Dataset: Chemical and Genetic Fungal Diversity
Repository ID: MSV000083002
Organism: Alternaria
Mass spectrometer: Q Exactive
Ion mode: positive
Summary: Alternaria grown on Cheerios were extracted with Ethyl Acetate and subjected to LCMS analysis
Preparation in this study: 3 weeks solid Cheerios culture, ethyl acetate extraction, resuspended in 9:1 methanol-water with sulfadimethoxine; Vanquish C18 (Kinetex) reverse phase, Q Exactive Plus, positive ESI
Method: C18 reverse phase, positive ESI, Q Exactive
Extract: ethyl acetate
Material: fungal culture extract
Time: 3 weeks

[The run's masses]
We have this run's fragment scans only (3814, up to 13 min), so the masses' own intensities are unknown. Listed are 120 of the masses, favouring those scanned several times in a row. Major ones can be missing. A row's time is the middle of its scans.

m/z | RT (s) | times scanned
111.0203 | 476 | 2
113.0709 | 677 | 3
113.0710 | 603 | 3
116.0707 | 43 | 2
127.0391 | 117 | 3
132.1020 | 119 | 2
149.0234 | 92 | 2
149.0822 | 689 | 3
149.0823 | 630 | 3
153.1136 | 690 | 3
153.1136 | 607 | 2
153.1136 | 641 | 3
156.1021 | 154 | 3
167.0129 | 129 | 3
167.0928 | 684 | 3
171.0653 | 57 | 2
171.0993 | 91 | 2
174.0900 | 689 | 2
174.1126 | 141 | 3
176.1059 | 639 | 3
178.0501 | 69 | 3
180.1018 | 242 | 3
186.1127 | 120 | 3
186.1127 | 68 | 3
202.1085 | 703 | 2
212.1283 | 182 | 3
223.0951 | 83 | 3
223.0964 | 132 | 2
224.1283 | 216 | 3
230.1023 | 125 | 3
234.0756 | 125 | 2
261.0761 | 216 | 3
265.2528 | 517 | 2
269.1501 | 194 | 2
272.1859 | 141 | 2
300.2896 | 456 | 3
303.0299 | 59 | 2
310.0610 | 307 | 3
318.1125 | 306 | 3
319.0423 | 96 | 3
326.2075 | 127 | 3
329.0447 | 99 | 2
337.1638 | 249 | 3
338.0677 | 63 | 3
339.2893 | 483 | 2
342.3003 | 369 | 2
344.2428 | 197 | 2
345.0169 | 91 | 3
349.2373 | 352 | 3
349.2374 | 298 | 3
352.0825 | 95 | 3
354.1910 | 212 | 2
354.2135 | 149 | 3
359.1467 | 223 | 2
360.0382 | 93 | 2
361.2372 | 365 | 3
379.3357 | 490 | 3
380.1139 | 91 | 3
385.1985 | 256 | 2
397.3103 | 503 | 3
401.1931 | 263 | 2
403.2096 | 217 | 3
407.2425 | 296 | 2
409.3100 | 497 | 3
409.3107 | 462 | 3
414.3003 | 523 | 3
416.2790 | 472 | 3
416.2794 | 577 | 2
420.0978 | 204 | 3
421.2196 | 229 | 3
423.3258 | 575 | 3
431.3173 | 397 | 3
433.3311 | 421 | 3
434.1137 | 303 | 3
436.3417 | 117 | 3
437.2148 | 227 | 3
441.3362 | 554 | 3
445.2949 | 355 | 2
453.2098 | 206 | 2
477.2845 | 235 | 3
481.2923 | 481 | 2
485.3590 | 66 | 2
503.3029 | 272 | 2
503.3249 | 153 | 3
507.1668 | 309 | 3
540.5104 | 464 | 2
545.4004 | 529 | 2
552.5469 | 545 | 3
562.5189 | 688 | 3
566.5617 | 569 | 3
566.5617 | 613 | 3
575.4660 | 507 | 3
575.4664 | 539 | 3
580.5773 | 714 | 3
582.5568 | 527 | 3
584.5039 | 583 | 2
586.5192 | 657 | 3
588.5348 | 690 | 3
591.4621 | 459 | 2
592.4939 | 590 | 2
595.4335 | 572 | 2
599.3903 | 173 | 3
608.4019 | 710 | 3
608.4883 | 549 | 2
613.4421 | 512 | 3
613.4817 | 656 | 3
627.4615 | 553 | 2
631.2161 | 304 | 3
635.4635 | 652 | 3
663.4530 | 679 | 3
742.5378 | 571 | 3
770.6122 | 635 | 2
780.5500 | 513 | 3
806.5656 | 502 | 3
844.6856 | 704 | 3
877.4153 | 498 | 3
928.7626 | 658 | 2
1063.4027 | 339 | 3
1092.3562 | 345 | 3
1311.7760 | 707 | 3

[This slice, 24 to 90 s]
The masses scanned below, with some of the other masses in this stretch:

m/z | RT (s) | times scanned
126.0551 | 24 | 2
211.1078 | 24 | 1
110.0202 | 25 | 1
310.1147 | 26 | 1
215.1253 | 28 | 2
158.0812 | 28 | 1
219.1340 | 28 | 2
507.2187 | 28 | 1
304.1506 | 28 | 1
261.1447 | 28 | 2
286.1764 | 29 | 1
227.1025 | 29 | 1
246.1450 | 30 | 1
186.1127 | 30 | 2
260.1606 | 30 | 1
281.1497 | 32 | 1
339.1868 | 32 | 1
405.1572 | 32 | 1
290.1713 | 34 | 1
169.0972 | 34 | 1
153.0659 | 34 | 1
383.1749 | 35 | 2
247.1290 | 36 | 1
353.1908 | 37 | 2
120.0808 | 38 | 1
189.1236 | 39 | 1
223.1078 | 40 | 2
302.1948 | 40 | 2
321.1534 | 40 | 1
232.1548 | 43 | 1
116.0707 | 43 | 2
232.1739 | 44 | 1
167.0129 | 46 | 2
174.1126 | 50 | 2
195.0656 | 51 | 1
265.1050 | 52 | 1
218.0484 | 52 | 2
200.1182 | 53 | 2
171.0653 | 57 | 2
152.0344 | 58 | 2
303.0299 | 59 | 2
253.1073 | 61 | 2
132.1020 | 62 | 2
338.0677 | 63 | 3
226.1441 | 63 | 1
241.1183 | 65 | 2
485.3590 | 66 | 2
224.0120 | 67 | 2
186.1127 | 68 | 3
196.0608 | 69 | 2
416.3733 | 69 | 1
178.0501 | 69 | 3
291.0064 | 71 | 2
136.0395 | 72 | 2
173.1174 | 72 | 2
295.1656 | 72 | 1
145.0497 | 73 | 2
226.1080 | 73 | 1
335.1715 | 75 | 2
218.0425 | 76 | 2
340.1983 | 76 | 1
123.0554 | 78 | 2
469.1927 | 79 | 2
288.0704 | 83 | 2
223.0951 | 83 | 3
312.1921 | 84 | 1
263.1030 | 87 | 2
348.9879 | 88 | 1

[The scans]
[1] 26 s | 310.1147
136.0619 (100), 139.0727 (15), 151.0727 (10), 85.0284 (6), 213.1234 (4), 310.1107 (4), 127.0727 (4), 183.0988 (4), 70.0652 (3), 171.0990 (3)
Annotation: Ion C12H16N5O5+, likely [M+H]+ of C12H15N5O5; structure open. Class: Purine nucleosides.
Ranked candidates for C12H15N5O5 [M+H]+:
  CC(=O)OC1C(O)C(CO)OC1n1cnc2c(N)ncnc21: 9%
  CC(=O)OC1C(CO)OC(n2cnc3c(N)ncnc32)C1O: 8%
  something else: 83%
Peak formulas, by exact mass:
  85.0284 C4H5O2+
  136.0619 C5H6N5+

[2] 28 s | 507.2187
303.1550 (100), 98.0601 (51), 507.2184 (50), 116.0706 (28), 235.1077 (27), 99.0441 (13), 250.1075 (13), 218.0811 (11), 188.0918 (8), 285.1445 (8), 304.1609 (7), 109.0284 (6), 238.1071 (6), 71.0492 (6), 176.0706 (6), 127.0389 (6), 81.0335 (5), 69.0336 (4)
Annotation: Ion C21H35N2O12+, likely [M+H]+ of C21H34N2O12; structure open.
Ranked candidates for C21H34N2O12 [M+H]+:
  COC1=C(NC(CCC(N)=O)COC2OC(COC(C)=O)C(O)C(O)C2O)CC(O)(CO)CC1=O (in silico): 13%
  something else: 87%
Peak formulas, by exact mass:
  69.0336 C4H5O+
  71.0492 C4H7O+
  81.0335 C5H5O+
  98.0601 C5H8NO+
  99.0441 C5H7O2+
  109.0284 C6H5O2+
  116.0706 C5H10NO2+
  127.0389 C6H7O3+
  176.0706 C10H10NO2+
  188.0918 C8H14NO4+
  218.0811 C12H12NO3+
  235.1077 C12H15N2O3+
  238.1071 C12H16NO4+
  250.1075 C13H16NO4+
  285.1445 C13H21N2O5+
  303.1550 C13H23N2O6+
  507.2184 C21H35N2O12+ precursor

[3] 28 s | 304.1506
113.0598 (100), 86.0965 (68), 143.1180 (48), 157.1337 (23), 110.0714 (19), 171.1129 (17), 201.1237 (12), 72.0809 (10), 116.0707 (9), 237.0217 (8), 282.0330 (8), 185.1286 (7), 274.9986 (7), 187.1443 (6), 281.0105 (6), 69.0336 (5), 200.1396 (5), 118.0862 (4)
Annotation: Ion C12H22N3O6+, likely [M+H]+ of C12H21N3O6; structure open.
Peak formulas, by exact mass:
  69.0336 C4H5O+
  72.0809 C4H10N+
  86.0965 C5H12N+
  110.0714 C5H8N3+
  113.0598 C6H9O2+
  116.0707 C5H10NO2+
  118.0862 C5H12NO2+
  143.1180 C7H15N2O+
  157.1337 C8H17N2O+
  171.1129 C8H15N2O2+
  185.1286 C9H17N2O2+
  187.1443 C9H19N2O2+
  200.1396 C9H18N3O2+
  201.1237 C9H17N2O3+

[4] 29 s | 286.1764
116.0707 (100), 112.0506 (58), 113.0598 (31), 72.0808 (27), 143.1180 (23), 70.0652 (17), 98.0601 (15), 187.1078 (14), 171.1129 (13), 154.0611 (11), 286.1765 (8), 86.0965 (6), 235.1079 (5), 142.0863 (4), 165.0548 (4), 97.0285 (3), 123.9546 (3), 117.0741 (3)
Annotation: Ion C13H24N3O4+, likely [M+H]+ of C13H23N3O4; structure open.
Ranked candidates for C13H23N3O4 [M+H]+:
  Val-Ala-Pro, CC(NC(=O)C(N)C(C)C)C(=O)N1CCCC1C(=O)O: 7%
  Ala-Val-Pro, CC(N)C(=O)NC(C(=O)N1CCCC1C(=O)O)C(C)C: 6%
  something else: 87%
Peak formulas, by exact mass:
  70.0652 C4H8N+
  72.0808 C4H10N+
  86.0965 C5H12N+
  98.0601 C5H8NO+
  112.0506 C4H6N3O+
  113.0598 C6H9O2+
  116.0707 C5H10NO2+
  142.0863 C7H12NO2+
  143.1180 C7H15N2O+
  154.0611 C6H8N3O2+
  171.1129 C8H15N2O2+
  187.1078 C8H15N2O3+
  286.1765 C13H24N3O4+ precursor

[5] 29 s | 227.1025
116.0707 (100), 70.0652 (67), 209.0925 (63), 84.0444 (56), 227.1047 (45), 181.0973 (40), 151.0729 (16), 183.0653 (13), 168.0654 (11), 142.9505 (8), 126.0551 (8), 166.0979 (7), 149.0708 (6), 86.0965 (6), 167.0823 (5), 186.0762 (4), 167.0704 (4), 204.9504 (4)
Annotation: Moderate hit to PyroGlu-Pro, O=C1CCC(C(=O)N2CCCC2C(=O)O)N1; C10H14N2O4 as [M+H]+. The formula is firmer than the structure. Belongs to Organic acids and derivatives > Carboxylic acids and derivatives.
Peak formulas, by exact mass:
  70.0652 C4H8N+
  84.0444 C4H6NO+
  86.0965 C5H12N+
  116.0707 C5H10NO2+
  181.0973 C9H13N2O2+
  209.0925 C10H13N2O3+
  227.1047 C10H15N2O4+ precursor

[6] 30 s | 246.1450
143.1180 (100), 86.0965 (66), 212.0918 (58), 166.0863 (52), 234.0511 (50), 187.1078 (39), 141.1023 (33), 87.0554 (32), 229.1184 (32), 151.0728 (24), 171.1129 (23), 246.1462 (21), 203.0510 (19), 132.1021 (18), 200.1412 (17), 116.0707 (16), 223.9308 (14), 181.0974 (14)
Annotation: Ion C10H20N3O4+, likely [M+H]+ of C10H19N3O4; structure open. Class: Carboxylic acids and derivatives.
Peak formulas, by exact mass:
  86.0965 C5H12N+
  87.0554 C3H7N2O+
  116.0707 C5H10NO2+
  132.1021 C6H14NO2+
  141.1023 C7H13N2O+
  143.1180 C7H15N2O+
  166.0863 C9H12NO2+
  171.1129 C8H15N2O2+
  181.0974 C9H13N2O2+
  187.1078 C8H15N2O3+
  229.1184 C10H17N2O4+
  246.1462 C10H20N3O4+ precursor

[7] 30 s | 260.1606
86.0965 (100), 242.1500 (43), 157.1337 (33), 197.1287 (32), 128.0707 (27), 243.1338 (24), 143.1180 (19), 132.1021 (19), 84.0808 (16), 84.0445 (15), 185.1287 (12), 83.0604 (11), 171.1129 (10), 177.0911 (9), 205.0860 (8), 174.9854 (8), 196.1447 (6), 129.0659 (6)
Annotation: Ion C11H22N3O4+, likely [M+H]+ of C11H21N3O4; structure open.
Peak formulas, by exact mass:
  83.0604 C4H7N2+
  84.0445 C4H6NO+
  84.0808 C5H10N+
  86.0965 C5H12N+
  128.0707 C6H10NO2+
  129.0659 C5H9N2O2+
  132.1021 C6H14NO2+
  143.1180 C7H15N2O+
  157.1337 C8H17N2O+
  171.1129 C8H15N2O2+
  185.1287 C9H17N2O2+
  196.1447 C10H18N3O+
  197.1287 C10H17N2O2+
  242.1500 C11H20N3O3+
  243.1338 C11H19N2O4+

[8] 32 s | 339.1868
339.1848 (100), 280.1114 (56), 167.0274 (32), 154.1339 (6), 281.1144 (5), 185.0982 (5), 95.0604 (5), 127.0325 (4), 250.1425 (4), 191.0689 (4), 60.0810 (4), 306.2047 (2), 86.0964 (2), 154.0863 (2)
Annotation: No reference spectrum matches. No formula scored well. Fragments with one fitting formula: 154.1339 C8H16N3+, 95.0604 C5H7N2+, 60.0810 C3H10N+.

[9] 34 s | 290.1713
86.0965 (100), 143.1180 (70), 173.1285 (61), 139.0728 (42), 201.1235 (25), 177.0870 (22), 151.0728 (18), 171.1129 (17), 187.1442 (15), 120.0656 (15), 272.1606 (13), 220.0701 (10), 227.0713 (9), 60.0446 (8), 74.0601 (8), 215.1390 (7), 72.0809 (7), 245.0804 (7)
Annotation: Ion C12H24N3O5+, likely [M+H]+ of C12H23N3O5; structure open. Class: Carboxylic acids and derivatives.
Ranked candidates for C12H23N3O5 [M+H]+:
  Leu-Ser-Ala, CC(C)CC(N)C(=O)NC(CO)C(=O)NC(C)C(=O)O: 8%
  Ser-Leu-Ala, CC(C)CC(NC(=O)C(N)CO)C(=O)NC(C)C(=O)O: 7%
  Gly-Leu-Thr, CC(C)CC(NC(=O)CN)C(=O)NC(C(=O)O)C(C)O: 6%
  something else: 79%
Peak formulas, by exact mass:
  60.0446 C2H6NO+
  72.0809 C4H10N+
  74.0601 C3H8NO+
  86.0965 C5H12N+
  120.0656 C4H10NO3+
  143.1180 C7H15N2O+
  171.1129 C8H15N2O2+
  173.1285 C8H17N2O2+
  177.0870 C6H13N2O4+
  187.1442 C9H19N2O2+
  201.1235 C9H17N2O3+
  215.1390 C10H19N2O3+
  272.1606 C12H22N3O4+

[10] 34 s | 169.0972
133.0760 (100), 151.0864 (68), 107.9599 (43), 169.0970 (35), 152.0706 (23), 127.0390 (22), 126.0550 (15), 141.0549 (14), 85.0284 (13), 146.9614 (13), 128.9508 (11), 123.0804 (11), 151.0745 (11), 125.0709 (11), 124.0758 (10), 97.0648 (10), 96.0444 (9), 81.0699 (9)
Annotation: Ion formula C8H13N2O2+; adduct and structure open.
Peak formulas, by exact mass:
  81.0699 C6H9+
  85.0284 C4H5O2+
  96.0444 C5H6NO+
  97.0648 C6H9O+
  124.0758 C7H10NO+
  125.0709 C6H9N2O+
  126.0550 C6H8NO2+
  133.0760 C8H9N2+
  151.0864 C8H11N2O+
  152.0706 C8H10NO2+
  169.0970 C8H13N2O2+ precursor

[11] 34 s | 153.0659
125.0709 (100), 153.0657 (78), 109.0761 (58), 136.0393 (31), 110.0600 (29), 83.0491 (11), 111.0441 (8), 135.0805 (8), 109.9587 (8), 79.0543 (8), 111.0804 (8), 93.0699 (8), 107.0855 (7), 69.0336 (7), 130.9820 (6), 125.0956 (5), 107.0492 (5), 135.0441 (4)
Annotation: Ion C7H9N2O2+, likely [M+H]+ of C7H8N2O2; structure open.
Peak formulas, by exact mass:
  69.0336 C4H5O+
  79.0543 C6H7+
  83.0491 C5H7O+
  109.0761 C6H9N2+
  110.0600 C6H8NO+
  111.0441 C6H7O2+
  125.0709 C6H9N2O+
  136.0393 C7H6NO2+
  153.0657 C7H9N2O2+ precursor

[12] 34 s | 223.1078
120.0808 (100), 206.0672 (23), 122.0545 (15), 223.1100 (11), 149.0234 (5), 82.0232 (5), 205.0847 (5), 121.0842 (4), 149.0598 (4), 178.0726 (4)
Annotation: Ion C11H15N2O3+, likely [M+H]+ of C11H14N2O3; structure open.
Peak formulas, by exact mass:
  120.0808 C8H10N+
  149.0234 C8H5O3+
  223.1100 C11H15N2O3+ precursor

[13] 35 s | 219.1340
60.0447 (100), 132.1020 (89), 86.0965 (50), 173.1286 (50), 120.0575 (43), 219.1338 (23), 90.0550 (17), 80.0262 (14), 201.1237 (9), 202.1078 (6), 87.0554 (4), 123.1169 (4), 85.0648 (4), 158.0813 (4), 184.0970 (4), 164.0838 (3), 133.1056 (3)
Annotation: [M+H]+ of Serylleucine (C9H18N2O4); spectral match. CC(C)CC(NC(=O)C(N)CO)C(=O)O Regioisomers cannot be ruled out by MS2. (Carboxylic acids and derivatives).
Peak formulas, by exact mass:
  60.0447 C2H6NO+
  86.0965 C5H12N+
  87.0554 C3H7N2O+
  90.0550 C3H8NO2+
  132.1020 C6H14NO2+
  173.1286 C8H17N2O2+
  184.0970 C9H14NO3+
  201.1237 C9H17N2O3+
  202.1078 C9H16NO4+
  219.1338 C9H19N2O4+ precursor

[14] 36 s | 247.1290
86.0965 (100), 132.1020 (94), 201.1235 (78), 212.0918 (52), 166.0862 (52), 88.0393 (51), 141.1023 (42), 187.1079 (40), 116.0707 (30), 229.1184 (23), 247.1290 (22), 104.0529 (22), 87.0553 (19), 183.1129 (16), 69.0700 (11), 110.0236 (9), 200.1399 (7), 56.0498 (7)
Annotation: Level 2: aspartylleucine | C10H18N2O5 | [M+H]+ | C(=O)(O)CC(N)C(=O)NC(CC(C)C)C(=O)O Regioisomers cannot be ruled out by MS2. Belongs to Organic acids and derivatives > Carboxylic acids and derivatives.
Peak formulas, by exact mass:
  56.0498 C3H6N+
  69.0700 C5H9+
  86.0965 C5H12N+
  87.0553 C3H7N2O+
  88.0393 C3H6NO2+
  110.0236 C5H4NO2+
  116.0707 C5H10NO2+
  132.1020 C6H14NO2+
  141.1023 C7H13N2O+
  166.0862 C9H12NO2+
  183.1129 C9H15N2O2+
  187.1079 C8H15N2O3+
  201.1235 C9H17N2O3+
  212.0918 C10H14NO4+
  229.1184 C10H17N2O4+
  247.1290 C10H19N2O5+ precursor

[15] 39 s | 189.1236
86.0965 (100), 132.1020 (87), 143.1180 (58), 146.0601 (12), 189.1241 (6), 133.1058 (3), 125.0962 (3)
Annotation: Ion C8H17N2O3+, likely [M+H]+ of C8H16N2O3; structure open. Class: Carboxylic acids and derivatives.
Ranked candidates for C8H16N2O3 [M+H]+:
  Gly-Ile, CCC(C)C(NC(=O)CN)C(=O)O: 15%
  Gly-Leu, CC(C)CC(NC(=O)CN)C(=O)O: 12%
  something else: 73%
Peak formulas, by exact mass:
  86.0965 C5H12N+
  132.1020 C6H14NO2+
  143.1180 C7H15N2O+
  189.1241 C8H17N2O3+ precursor

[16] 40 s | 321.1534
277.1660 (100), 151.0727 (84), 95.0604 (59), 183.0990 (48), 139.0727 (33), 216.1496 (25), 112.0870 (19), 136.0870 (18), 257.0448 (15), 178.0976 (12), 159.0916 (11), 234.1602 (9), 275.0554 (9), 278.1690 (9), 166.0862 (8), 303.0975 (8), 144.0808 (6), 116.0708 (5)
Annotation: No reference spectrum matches. No formula scored well. Fragments with one fitting formula: 136.0870 C7H10N3+, 116.0708 C5H10NO2+, 112.0870 C5H10N3+, 95.0604 C5H7N2+.

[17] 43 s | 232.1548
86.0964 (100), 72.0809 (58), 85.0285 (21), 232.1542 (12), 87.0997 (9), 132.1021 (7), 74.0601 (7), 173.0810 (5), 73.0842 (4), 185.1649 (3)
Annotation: Ion formula C11H22NO4+; adduct and structure open.
Peak formulas, by exact mass:
  72.0809 C4H10N+
  74.0601 C3H8NO+
  85.0285 C4H5O2+
  86.0964 C5H12N+
  132.1021 C6H14NO2+
  173.0810 C8H13O4+
  232.1542 C11H22NO4+ precursor

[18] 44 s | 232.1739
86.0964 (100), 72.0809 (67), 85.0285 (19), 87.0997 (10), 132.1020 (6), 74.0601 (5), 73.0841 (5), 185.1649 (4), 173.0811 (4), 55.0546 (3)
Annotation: [M+H]+ of C11H22N2O3; a weak lead is ValylIsoleucine, CCC(C)C(NC(=O)C(N)C(C)C)C(=O)O or something close to it. Class: Carboxylic acids and derivatives. What was isolated is the M+1 isotope of that ion.

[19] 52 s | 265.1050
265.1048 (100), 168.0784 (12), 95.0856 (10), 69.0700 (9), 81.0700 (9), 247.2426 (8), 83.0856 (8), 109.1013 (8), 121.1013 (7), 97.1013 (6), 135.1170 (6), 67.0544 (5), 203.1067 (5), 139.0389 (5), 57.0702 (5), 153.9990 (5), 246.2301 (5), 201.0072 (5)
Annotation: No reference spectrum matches. No formula scored well. Fragments with one fitting formula: 139.0389 C7H7O3+, 135.1170 C10H15+, 121.1013 C9H13+, 109.1013 C8H13+, 97.1013 C7H13+, 95.0856 C7H11+, 83.0856 C6H11+, 81.0700 C6H9+, 69.0700 C5H9+, 67.0544 C5H7+, 57.0702 C4H9+.

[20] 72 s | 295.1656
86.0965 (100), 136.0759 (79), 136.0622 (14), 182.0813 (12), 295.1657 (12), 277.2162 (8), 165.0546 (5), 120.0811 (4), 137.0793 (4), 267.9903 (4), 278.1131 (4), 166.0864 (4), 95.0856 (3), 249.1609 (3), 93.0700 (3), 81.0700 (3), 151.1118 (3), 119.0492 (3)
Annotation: Ion C15H23N2O4+, likely [M+H]+ of C15H22N2O4; structure open. Class: Carboxylic acids and derivatives.
Peak formulas, by exact mass:
  86.0965 C5H12N+
  120.0811 C8H10N+
  136.0759 C8H10NO+
  165.0546 C9H9O3+
  182.0813 C9H12NO3+
  295.1657 C15H23N2O4+ precursor

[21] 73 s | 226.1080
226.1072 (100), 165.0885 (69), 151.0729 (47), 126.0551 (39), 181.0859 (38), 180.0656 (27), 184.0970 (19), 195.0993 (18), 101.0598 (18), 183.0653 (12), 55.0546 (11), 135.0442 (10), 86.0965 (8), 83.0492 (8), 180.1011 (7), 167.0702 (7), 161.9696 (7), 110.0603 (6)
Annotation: Ion C11H16NO4+, likely [M+H]+ of C11H15NO4; structure open.
Peak formulas, by exact mass:
  55.0546 C4H7+
  83.0492 C5H7O+
  86.0965 C5H12N+
  101.0598 C5H9O2+
  110.0603 C6H8NO+
  126.0551 C6H8NO2+
  135.0442 C8H7O2+
  167.0702 C9H11O3+
  180.0656 C9H10NO3+
  180.1011 C10H14NO2+
  181.0859 C10H13O3+
  183.0653 C9H11O4+
  184.0970 C9H14NO3+
  226.1072 C11H16NO4+ precursor

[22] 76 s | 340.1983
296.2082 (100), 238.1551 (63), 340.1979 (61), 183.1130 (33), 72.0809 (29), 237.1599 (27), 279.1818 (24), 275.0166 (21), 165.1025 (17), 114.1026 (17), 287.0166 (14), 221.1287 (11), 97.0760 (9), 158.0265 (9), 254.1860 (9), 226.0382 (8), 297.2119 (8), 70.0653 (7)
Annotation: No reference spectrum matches. Ranked ion formulas (unconfirmed): C15H26N5O4+, score 0.19. Neutral losses: CO2 to 296.2082. Fragments with one fitting formula: 165.1025 C9H13N2O+, 114.1026 C5H12N3+, 97.0760 C5H9N2+, 72.0809 C4H10N+, 70.0653 C4H8N+.

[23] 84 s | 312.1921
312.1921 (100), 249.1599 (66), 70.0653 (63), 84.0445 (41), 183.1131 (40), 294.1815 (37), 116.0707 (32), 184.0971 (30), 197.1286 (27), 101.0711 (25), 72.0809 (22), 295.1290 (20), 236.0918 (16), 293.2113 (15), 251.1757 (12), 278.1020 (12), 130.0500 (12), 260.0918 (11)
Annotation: Tentative composition C15H26N3O4+.
Peak formulas, by exact mass:
  70.0653 C4H8N+
  72.0809 C4H10N+
  84.0445 C4H6NO+
  101.0711 C4H9N2O+
  116.0707 C5H10NO2+
  130.0500 C5H8NO3+
  183.1131 C9H15N2O2+
  184.0971 C9H14NO3+
  197.1286 C10H17N2O2+
  249.1599 C14H21N2O2+
  251.1757 C14H23N2O2+
  294.1815 C15H24N3O3+
  312.1921 C15H26N3O4+ precursor

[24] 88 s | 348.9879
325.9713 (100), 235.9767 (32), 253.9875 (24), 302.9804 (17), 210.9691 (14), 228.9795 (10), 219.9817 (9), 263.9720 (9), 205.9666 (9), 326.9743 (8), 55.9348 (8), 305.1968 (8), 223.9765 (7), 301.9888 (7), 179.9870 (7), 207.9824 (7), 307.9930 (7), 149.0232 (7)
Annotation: Reads as inorganic or metal-containing ion.

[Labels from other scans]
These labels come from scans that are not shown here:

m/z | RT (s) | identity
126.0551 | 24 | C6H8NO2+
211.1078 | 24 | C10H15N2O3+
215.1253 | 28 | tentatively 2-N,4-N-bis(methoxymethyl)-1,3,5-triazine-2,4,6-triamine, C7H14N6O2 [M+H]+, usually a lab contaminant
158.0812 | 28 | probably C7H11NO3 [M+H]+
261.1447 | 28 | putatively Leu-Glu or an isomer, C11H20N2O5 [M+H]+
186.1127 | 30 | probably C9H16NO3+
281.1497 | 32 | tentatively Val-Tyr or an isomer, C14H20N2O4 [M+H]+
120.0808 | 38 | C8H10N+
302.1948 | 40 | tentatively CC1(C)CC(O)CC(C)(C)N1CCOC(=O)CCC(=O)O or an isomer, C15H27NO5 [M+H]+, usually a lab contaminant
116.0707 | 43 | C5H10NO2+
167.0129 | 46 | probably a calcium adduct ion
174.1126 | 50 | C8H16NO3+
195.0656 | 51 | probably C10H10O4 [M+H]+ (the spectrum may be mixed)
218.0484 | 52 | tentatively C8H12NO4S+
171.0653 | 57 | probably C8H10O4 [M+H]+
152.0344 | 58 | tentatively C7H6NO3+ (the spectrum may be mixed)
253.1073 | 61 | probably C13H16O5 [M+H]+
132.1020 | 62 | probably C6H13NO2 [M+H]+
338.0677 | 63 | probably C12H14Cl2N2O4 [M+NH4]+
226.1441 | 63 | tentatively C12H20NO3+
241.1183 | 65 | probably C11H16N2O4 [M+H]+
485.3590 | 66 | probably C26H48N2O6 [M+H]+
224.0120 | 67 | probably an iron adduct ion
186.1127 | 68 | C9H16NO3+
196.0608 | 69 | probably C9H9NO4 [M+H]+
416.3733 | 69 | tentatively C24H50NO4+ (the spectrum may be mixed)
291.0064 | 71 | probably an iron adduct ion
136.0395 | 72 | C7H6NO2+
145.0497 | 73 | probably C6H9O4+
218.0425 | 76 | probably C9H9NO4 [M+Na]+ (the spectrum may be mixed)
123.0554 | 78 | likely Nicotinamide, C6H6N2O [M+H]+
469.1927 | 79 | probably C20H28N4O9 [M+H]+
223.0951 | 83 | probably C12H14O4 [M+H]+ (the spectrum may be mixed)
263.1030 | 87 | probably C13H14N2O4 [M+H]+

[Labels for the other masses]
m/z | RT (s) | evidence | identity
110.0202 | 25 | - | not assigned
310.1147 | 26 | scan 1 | probably C12H15N5O5 [M+H]+
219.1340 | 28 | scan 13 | putatively Serylleucine or an isomer, C9H18N2O4 [M+H]+
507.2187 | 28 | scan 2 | probably C21H34N2O12 [M+H]+
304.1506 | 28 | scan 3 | probably C12H21N3O6 [M+H]+
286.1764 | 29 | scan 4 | probably C13H23N3O4 [M+H]+
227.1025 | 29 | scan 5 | tentatively PyroGlu-Pro or an isomer, C10H14N2O4 [M+H]+
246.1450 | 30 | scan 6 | probably C10H19N3O4 [M+H]+
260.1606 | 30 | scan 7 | probably C11H21N3O4 [M+H]+
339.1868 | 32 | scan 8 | not assigned
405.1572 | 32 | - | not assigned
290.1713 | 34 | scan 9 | probably C12H23N3O5 [M+H]+
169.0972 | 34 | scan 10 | C8H13N2O2+
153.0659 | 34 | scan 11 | probably C7H8N2O2 [M+H]+
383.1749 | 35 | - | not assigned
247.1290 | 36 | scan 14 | putatively aspartylleucine or an isomer, C10H18N2O5 [M+H]+
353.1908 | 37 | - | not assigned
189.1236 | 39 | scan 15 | probably C8H16N2O3 [M+H]+
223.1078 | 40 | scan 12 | probably C11H14N2O3 [M+H]+
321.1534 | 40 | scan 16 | not assigned
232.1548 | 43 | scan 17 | C11H22NO4+
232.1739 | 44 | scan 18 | perhaps an isotope peak of C11H23N2O3+
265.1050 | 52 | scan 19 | not assigned
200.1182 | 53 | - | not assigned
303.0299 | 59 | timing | probably [M+H-H2O]+ of the molecule that gives 338.0677 (C12H14Cl2N2O4)
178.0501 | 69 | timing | probably [M+H-H2O]+ of the molecule that gives 196.0608 (C9H9NO4)
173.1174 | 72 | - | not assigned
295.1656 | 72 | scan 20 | probably C15H22N2O4 [M+H]+
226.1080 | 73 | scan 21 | probably C11H15NO4 [M+H]+
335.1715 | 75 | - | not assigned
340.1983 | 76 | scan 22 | not assigned
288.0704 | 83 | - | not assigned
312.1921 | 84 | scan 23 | tentatively C15H26N3O4+
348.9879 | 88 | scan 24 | probably an inorganic or metal-containing ion

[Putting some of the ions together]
- At 63 s, 2 masses probably come from one molecule, C12H14Cl2N2O4: 338.0677 [M+NH4]+ and 303.0299 [M+H-H2O]+.
- At 69 s, 2 masses probably come from one molecule, C9H9NO4: 196.0608 [M+H]+ and 178.0501 [M+H-H2O]+.